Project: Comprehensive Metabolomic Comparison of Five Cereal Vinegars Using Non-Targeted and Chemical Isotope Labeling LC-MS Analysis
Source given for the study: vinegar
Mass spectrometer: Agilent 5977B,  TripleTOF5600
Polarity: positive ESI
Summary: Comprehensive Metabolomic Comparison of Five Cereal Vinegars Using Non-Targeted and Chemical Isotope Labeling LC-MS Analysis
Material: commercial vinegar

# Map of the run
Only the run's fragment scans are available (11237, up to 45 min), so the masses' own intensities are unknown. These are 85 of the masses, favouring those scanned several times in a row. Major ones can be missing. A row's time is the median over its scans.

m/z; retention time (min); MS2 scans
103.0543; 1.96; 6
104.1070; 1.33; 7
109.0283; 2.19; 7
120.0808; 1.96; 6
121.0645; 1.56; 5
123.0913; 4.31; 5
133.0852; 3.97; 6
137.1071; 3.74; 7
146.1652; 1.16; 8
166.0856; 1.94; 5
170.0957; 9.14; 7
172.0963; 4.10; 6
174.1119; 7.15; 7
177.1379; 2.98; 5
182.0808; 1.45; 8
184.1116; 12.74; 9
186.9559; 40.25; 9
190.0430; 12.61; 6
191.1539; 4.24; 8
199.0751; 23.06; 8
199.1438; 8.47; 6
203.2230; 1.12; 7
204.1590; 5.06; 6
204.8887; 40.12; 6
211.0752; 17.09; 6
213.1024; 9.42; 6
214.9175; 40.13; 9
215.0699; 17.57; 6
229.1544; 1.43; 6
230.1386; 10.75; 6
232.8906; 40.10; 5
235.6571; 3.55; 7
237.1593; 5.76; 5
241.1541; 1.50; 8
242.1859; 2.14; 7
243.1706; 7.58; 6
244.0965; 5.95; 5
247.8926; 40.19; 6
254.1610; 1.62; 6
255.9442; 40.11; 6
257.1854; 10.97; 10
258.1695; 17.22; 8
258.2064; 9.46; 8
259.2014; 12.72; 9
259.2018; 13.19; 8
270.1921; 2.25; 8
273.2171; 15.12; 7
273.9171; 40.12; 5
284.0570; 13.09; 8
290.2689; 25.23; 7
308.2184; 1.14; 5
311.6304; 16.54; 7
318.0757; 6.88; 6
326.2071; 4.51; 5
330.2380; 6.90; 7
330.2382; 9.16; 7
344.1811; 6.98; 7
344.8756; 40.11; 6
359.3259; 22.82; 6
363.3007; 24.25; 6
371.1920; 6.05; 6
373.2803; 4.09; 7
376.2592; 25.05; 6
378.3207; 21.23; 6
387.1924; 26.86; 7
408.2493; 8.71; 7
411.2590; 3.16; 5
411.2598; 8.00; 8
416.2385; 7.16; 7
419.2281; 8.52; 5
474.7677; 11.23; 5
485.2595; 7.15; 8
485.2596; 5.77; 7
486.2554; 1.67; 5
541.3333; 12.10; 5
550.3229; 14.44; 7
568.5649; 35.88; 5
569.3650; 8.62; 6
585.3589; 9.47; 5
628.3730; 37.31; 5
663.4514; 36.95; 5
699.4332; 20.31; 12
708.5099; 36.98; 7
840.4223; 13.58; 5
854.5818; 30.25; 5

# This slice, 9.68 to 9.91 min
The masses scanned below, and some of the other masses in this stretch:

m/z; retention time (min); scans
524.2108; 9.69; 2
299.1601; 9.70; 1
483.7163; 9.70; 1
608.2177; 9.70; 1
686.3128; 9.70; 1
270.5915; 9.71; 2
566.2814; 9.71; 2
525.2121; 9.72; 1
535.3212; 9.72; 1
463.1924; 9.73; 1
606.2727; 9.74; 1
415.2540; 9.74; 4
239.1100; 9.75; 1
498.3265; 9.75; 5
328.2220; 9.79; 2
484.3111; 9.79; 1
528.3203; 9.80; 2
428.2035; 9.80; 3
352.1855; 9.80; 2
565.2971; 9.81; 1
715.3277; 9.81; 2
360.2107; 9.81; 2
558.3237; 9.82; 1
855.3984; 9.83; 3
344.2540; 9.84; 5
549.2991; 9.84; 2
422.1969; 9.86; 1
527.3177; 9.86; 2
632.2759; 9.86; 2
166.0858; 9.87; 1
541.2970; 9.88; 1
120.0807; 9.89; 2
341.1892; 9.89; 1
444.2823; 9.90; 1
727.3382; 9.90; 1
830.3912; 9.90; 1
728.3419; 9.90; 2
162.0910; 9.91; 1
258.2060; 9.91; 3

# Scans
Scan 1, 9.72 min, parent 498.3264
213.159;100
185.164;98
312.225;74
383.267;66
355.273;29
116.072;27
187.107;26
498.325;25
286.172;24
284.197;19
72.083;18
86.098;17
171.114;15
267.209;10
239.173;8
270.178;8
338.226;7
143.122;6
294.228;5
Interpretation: Ion C24H44N5O6+, likely [M+H]+ of C24H43N5O6; structure open. Confidence 1.00. Likely class: Polypeptides.
Peaks:
  m/z 498.325 C24H44N5O6+ precursor
  m/z 383.267 C19H35N4O4+ (loss of C5H9NO2)
  m/z 312.225 C11H30N5O5+ (loss of C13H14O)
  m/z 286.172 C8H24N5O6+
  m/z 284.197 C14H26N3O3+
  m/z 270.178 C8H24N5O5+
  m/z 267.209 C15H27N2O2+
  m/z 239.173 C8H23N4O4+
  m/z 187.107 C8H15N2O3+
  m/z 185.164 C10H21N2O+
  m/z 86.098 C5H12N+

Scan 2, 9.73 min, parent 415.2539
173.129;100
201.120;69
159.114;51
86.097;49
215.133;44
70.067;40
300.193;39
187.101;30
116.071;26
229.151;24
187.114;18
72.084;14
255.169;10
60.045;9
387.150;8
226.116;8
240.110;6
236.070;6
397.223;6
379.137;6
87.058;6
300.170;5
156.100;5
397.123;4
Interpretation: Ion C19H35N4O6+, likely [M+H]+ of C19H34N4O6; structure open. Confidence 0.96.
Peaks:
  m/z 300.193 C14H26N3O4+ (loss of C5H9NO2)
  m/z 300.170 C17H22N3O2+
  m/z 255.169 C13H23N2O3+ (loss of C6H12N2O3)
  m/z 187.101 C12H13NO+•
  m/z 173.129 C8H17N2O2+
  m/z 159.114 C7H15N2O2+
  m/z 116.071 C5H10NO2+
  m/z 86.097 C5H12N+
  m/z 60.045 C2H6NO+

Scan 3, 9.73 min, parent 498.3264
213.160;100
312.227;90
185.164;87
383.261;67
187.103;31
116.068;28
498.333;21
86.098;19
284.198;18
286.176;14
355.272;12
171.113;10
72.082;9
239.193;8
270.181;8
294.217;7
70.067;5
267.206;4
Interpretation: Ion C24H44N5O6+, likely [M+H]+ of C24H43N5O6; structure open. Confidence 1.00. Likely class: Polypeptides.
Peaks:
  m/z 498.333 C24H44N5O6+ precursor
  m/z 355.272 C18H35N4O3+ (loss of C6H9NO3)
  m/z 294.217 C16H28N3O2+
  m/z 286.176 C13H24N3O4+
  m/z 284.198 C14H26N3O3+
  m/z 270.181 C13H24N3O3+
  m/z 267.206 C15H27N2O2+
  m/z 213.160 C11H21N2O2+
  m/z 171.113 C8H15N2O2+

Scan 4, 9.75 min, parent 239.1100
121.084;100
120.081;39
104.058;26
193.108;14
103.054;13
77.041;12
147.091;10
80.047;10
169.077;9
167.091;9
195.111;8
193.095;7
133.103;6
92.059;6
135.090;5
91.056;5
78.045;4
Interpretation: Ion formula probably C12H16NO4+. The selected precursor is its M+1 isotope peak.

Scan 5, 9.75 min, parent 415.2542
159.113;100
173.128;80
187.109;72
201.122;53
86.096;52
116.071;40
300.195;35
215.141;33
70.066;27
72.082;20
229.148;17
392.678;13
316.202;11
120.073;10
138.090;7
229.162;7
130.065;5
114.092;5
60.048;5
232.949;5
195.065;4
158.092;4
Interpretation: Ion C19H35N4O6+, likely [M+H]+ of C19H34N4O6; structure open. Confidence 0.96.
Peaks:
  m/z 316.202 C18H26N3O2+
  m/z 215.141 C13H17N3+•
  m/z 195.065 C10H11O4+
  m/z 187.109 C8H15N2O3+
  m/z 173.128 C8H17N2O2+
  m/z 159.113 C7H15N2O2+
  m/z 158.092 C6H12N3O2+
  m/z 130.065 C9H8N+
  m/z 116.071 C5H10NO2+
  m/z 114.092 C6H12NO+
  m/z 86.096 C5H12N+

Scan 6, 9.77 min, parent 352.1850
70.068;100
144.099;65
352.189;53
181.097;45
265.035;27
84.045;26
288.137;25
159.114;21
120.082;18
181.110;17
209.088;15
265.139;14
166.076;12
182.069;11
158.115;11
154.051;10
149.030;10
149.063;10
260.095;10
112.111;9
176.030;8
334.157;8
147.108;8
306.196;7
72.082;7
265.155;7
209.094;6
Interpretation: Ion formula probably C17H26N3O5+. A better scan would help confirm this.

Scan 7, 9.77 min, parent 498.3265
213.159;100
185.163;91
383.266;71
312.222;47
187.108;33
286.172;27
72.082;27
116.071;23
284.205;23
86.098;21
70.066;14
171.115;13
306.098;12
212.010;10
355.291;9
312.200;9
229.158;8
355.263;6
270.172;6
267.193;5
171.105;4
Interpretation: Ion C24H44N5O6+, likely [M+H]+ of C24H43N5O6; structure open. Confidence 0.98. Likely class: Polypeptides.
Peaks:
  m/z 383.266 C19H35N4O4+ (loss of C5H9NO2)
  m/z 286.172 C8H24N5O6+
  m/z 267.193 C11H27N2O5+
  m/z 187.108 C8H15N2O3+
  m/z 116.071 C5H10NO2+
  m/z 86.098 C5H12N+
  m/z 72.082 C4H10N+
  m/z 70.066 C4H8N+

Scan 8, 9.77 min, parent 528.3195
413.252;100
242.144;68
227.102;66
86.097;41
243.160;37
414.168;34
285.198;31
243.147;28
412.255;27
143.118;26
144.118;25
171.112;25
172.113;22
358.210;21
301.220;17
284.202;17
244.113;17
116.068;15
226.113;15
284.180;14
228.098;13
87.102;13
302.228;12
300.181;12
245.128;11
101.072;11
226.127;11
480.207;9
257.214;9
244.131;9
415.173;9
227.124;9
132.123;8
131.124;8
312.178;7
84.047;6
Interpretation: Ion C24H43N6O7+, likely [M+H]+ of C24H42N6O7; structure open. The selected precursor is its M+1 isotope peak. Confidence 0.79.

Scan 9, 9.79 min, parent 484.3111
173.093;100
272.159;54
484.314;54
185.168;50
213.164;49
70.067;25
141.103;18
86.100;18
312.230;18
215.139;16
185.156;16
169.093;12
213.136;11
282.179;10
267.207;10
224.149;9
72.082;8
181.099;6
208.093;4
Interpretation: Ion C23H42N5O6+, likely [M+H]+ of C23H41N5O6; structure open. Confidence 0.90.
Possible structures for C23H41N5O6 [M+H]+ (probability):
  CCC(C)C(NC(=O)C(N)C(C)C)C(=O)NC(C(=O)N1CCCC1C(=O)NCC(=O)O)C(C)C (in silico): 0.10
  CC(C)CC(NC(=O)C(N)C(C)C)C(=O)NC(C(=O)N1CCCC1C(=O)NCC(=O)O)C(C)C (in silico): 0.03
  something else: 0.87
Peaks:
  m/z 484.314 C23H42N5O6+ precursor
  m/z 312.230 C16H30N3O3+ (loss of C7H12N2O3)
  m/z 272.159 C12H22N3O4+
  m/z 267.207 C15H27N2O2+
  m/z 224.149 C9H22NO5+
  m/z 215.139 C10H19N2O3+
  m/z 213.164 C16H21+
  m/z 213.136 C9H17N4O2+
  m/z 208.093 C6H14N3O5+
  m/z 181.099 C9H13N2O2+
  m/z 173.093 C7H13N2O3+
  m/z 141.103 C7H13N2O+

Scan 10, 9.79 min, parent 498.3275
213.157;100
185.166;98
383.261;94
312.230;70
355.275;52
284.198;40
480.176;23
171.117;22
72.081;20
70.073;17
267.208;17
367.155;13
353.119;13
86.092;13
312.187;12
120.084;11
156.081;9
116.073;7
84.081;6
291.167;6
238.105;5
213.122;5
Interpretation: Ion C24H44N5O6+, likely [M+H]+ of C24H43N5O6; structure open. Confidence 0.95. Likely class: Polypeptides.
Peaks:
  m/z 355.275 C23H35N2O+
  m/z 312.230 C16H30N3O3+ (loss of C8H14N2O3)
  m/z 312.187 C10H26N5O6+ (loss of C14H18)
  m/z 291.167 C11H23N4O5+
  m/z 284.198 C14H26N3O3+
  m/z 267.208 C15H27N2O2+
  m/z 238.105 C7H16N3O6+
  m/z 185.166 C10H21N2O+
  m/z 171.117 C13H15+
  m/z 156.081 C11H10N+
  m/z 84.081 C5H10N+
  m/z 72.081 C4H10N+

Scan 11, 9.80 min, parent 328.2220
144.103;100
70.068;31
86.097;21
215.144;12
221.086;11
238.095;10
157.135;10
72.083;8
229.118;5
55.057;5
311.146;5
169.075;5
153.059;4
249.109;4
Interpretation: Ion formula probably C16H30N3O4+. Confidence 0.89.
Possible structures for C16H29N3O4 [M+H]+ (probability):
  CCOC(=O)C1CCCN1C(=O)C(CC(C)C)NC(=O)C(C)N (in silico): 0.11
  Ile-Val-Pro, CCC(C)C(N)C(=O)NC(C(=O)N1CCCC1C(=O)O)C(C)C: 0.06
  Leu-Val-Pro, CC(C)CC(N)C(=O)NC(C(=O)N1CCCC1C(=O)O)C(C)C: 0.05
  Val-Ile-Pro, CCC(C)C(NC(=O)C(N)C(C)C)C(=O)N1CCCC1C(=O)O: 0.04
  something else: 0.74
Peaks:
  m/z 229.118 C10H17N2O4+ (loss of C6H13N)
  m/z 215.144 C15H19O+
  m/z 169.075 C11H9N2+
  m/z 157.135 C8H17N2O+ (loss of C8H13NO3)
  m/z 144.103 C7H14NO2+ (loss of C9H16N2O2)
  m/z 86.097 C5H12N+

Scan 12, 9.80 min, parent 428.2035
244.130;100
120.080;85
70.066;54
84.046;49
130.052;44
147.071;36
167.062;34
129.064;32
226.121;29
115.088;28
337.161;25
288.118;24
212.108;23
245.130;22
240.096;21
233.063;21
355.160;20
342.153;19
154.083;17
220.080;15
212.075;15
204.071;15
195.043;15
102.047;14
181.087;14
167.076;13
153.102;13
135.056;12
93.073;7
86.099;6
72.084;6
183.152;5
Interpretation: Low-mass fragments fit 115.088 C5H11N2O+, 70.066 C4H8N+. Commonly read as 70.066 (proline immonium), though other structures fit.

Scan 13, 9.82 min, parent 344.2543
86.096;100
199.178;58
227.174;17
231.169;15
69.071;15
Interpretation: Ion formula probably C17H34N3O4+. This spectrum alone may not be enough to confirm it. Confidence 0.80.
Peaks:
  m/z 86.096 C5H12N+
  m/z 69.071 C5H9+

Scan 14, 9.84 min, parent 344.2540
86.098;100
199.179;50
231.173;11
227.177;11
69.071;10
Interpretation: Ion C17H34N3O4+, likely [M+H]+ of C17H33N3O4; structure open. Confidence 0.99.
Possible structures for C17H33N3O4 [M+H]+ (probability):
  Ile-Ile-Val, CCC(C)C(N)C(=O)NC(C(=O)NC(C(=O)O)C(C)C)C(C)CC: 0.18
  Leu-Ile-Val, CCC(C)C(NC(=O)C(N)CC(C)C)C(=O)NC(C(=O)O)C(C)C: 0.07
  Ile-Leu-Val, CCC(C)C(N)C(=O)NC(CC(C)C)C(=O)NC(C(=O)O)C(C)C: 0.07
  Leu-Leu-Val, CC(C)CC(N)C(=O)NC(CC(C)C)C(=O)NC(C(=O)O)C(C)C: 0.05
  something else: 0.63
Peaks:
  m/z 231.173 C14H21N3+•
  m/z 227.177 C12H23N2O2+ (loss of C5H11NO2)
  m/z 86.098 C5H12N+
  m/z 69.071 C5H9+

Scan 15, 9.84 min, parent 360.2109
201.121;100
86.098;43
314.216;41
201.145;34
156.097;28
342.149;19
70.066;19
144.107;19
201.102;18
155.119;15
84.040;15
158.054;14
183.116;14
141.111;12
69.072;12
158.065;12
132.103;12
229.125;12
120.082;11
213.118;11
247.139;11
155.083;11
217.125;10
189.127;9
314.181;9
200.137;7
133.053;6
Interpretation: Ion formula probably C16H30N3O6+. This spectrum alone may not be enough to confirm it.

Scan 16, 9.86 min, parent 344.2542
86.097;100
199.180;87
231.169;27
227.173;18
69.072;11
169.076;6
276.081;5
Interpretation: Candidate ion formulas, none certain: C17H34N3O4+ 0.13. Low-mass fragments fit 86.097 C5H12N+. Commonly read as 86.097 (leucine or isoleucine immonium), though other structures fit.

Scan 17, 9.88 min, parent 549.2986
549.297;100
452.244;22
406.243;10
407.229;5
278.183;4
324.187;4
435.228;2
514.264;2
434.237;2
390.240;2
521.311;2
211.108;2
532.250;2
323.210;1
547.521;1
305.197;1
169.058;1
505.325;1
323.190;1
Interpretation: Ion C24H42N6NaO7+, likely [M+Na]+ of C24H42N6O7; structure open. Confidence 0.93. Likely class: Carboxylic acids and derivatives. Another ion of the same compound would help confirm this.
Peaks:
  m/z 549.297 C24H42N6NaO7+ precursor
  m/z 434.237 C19H33N5NaO5+ (loss of C5H9NO2)
  m/z 406.243 C18H33N5NaO4+ (loss of C6H9NO3)
  m/z 390.240 C21H32N3O4+ (loss of C3H10N3NaO3)
  m/z 324.187 C11H26N5O6+
  m/z 211.108 C10H15N2O3+
  m/z 169.058 C5H10N2NaO3+

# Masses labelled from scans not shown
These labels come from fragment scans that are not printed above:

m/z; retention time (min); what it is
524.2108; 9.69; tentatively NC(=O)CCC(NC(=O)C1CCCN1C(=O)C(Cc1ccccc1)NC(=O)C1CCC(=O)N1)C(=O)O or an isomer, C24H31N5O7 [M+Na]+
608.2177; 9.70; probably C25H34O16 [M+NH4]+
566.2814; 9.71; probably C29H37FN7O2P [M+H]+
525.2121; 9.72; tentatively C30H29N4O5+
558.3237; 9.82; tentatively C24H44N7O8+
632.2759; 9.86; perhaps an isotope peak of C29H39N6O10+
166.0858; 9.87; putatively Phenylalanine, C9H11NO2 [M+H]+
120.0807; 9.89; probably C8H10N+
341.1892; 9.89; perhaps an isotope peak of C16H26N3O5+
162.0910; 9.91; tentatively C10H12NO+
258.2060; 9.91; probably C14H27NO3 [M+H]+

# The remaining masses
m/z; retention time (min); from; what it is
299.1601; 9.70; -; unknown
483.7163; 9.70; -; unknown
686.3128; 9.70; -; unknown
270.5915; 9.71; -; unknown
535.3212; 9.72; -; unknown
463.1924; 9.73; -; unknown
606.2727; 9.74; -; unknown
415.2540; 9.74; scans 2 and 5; probably C19H34N4O6 [M+H]+
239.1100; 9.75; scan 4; perhaps an isotope peak of C12H16NO4+
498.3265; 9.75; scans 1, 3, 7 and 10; probably C24H43N5O6 [M+H]+
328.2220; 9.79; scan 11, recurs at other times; tentatively C16H30N3O4+ (perhaps background, or a peak's tail)
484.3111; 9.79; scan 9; probably C23H41N5O6 [M+H]+
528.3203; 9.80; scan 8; perhaps an isotope peak of C24H43N6O7+
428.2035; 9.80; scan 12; unknown
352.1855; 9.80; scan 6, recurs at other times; tentatively C17H26N3O5+ (perhaps background, or a peak's tail)
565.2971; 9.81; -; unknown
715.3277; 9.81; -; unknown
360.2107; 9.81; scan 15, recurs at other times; tentatively C16H30N3O6+ (perhaps background, or a peak's tail)
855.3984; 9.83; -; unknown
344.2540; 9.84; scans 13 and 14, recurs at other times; probably C17H33N3O4 [M+H]+ (perhaps background, or a peak's tail)
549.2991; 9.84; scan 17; probably C24H42N6O7 [M+Na]+
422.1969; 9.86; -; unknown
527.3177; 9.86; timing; probably [M+H]+ of the molecule that gives 549.2991 (C24H42N6O7)
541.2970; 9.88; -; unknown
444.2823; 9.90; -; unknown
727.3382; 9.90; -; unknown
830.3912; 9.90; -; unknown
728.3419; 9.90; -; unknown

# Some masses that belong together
- At 9.84 min, 2 masses probably come from one molecule, C24H42N6O7: 549.2991 [M+Na]+ and 527.3177 [M+H]+.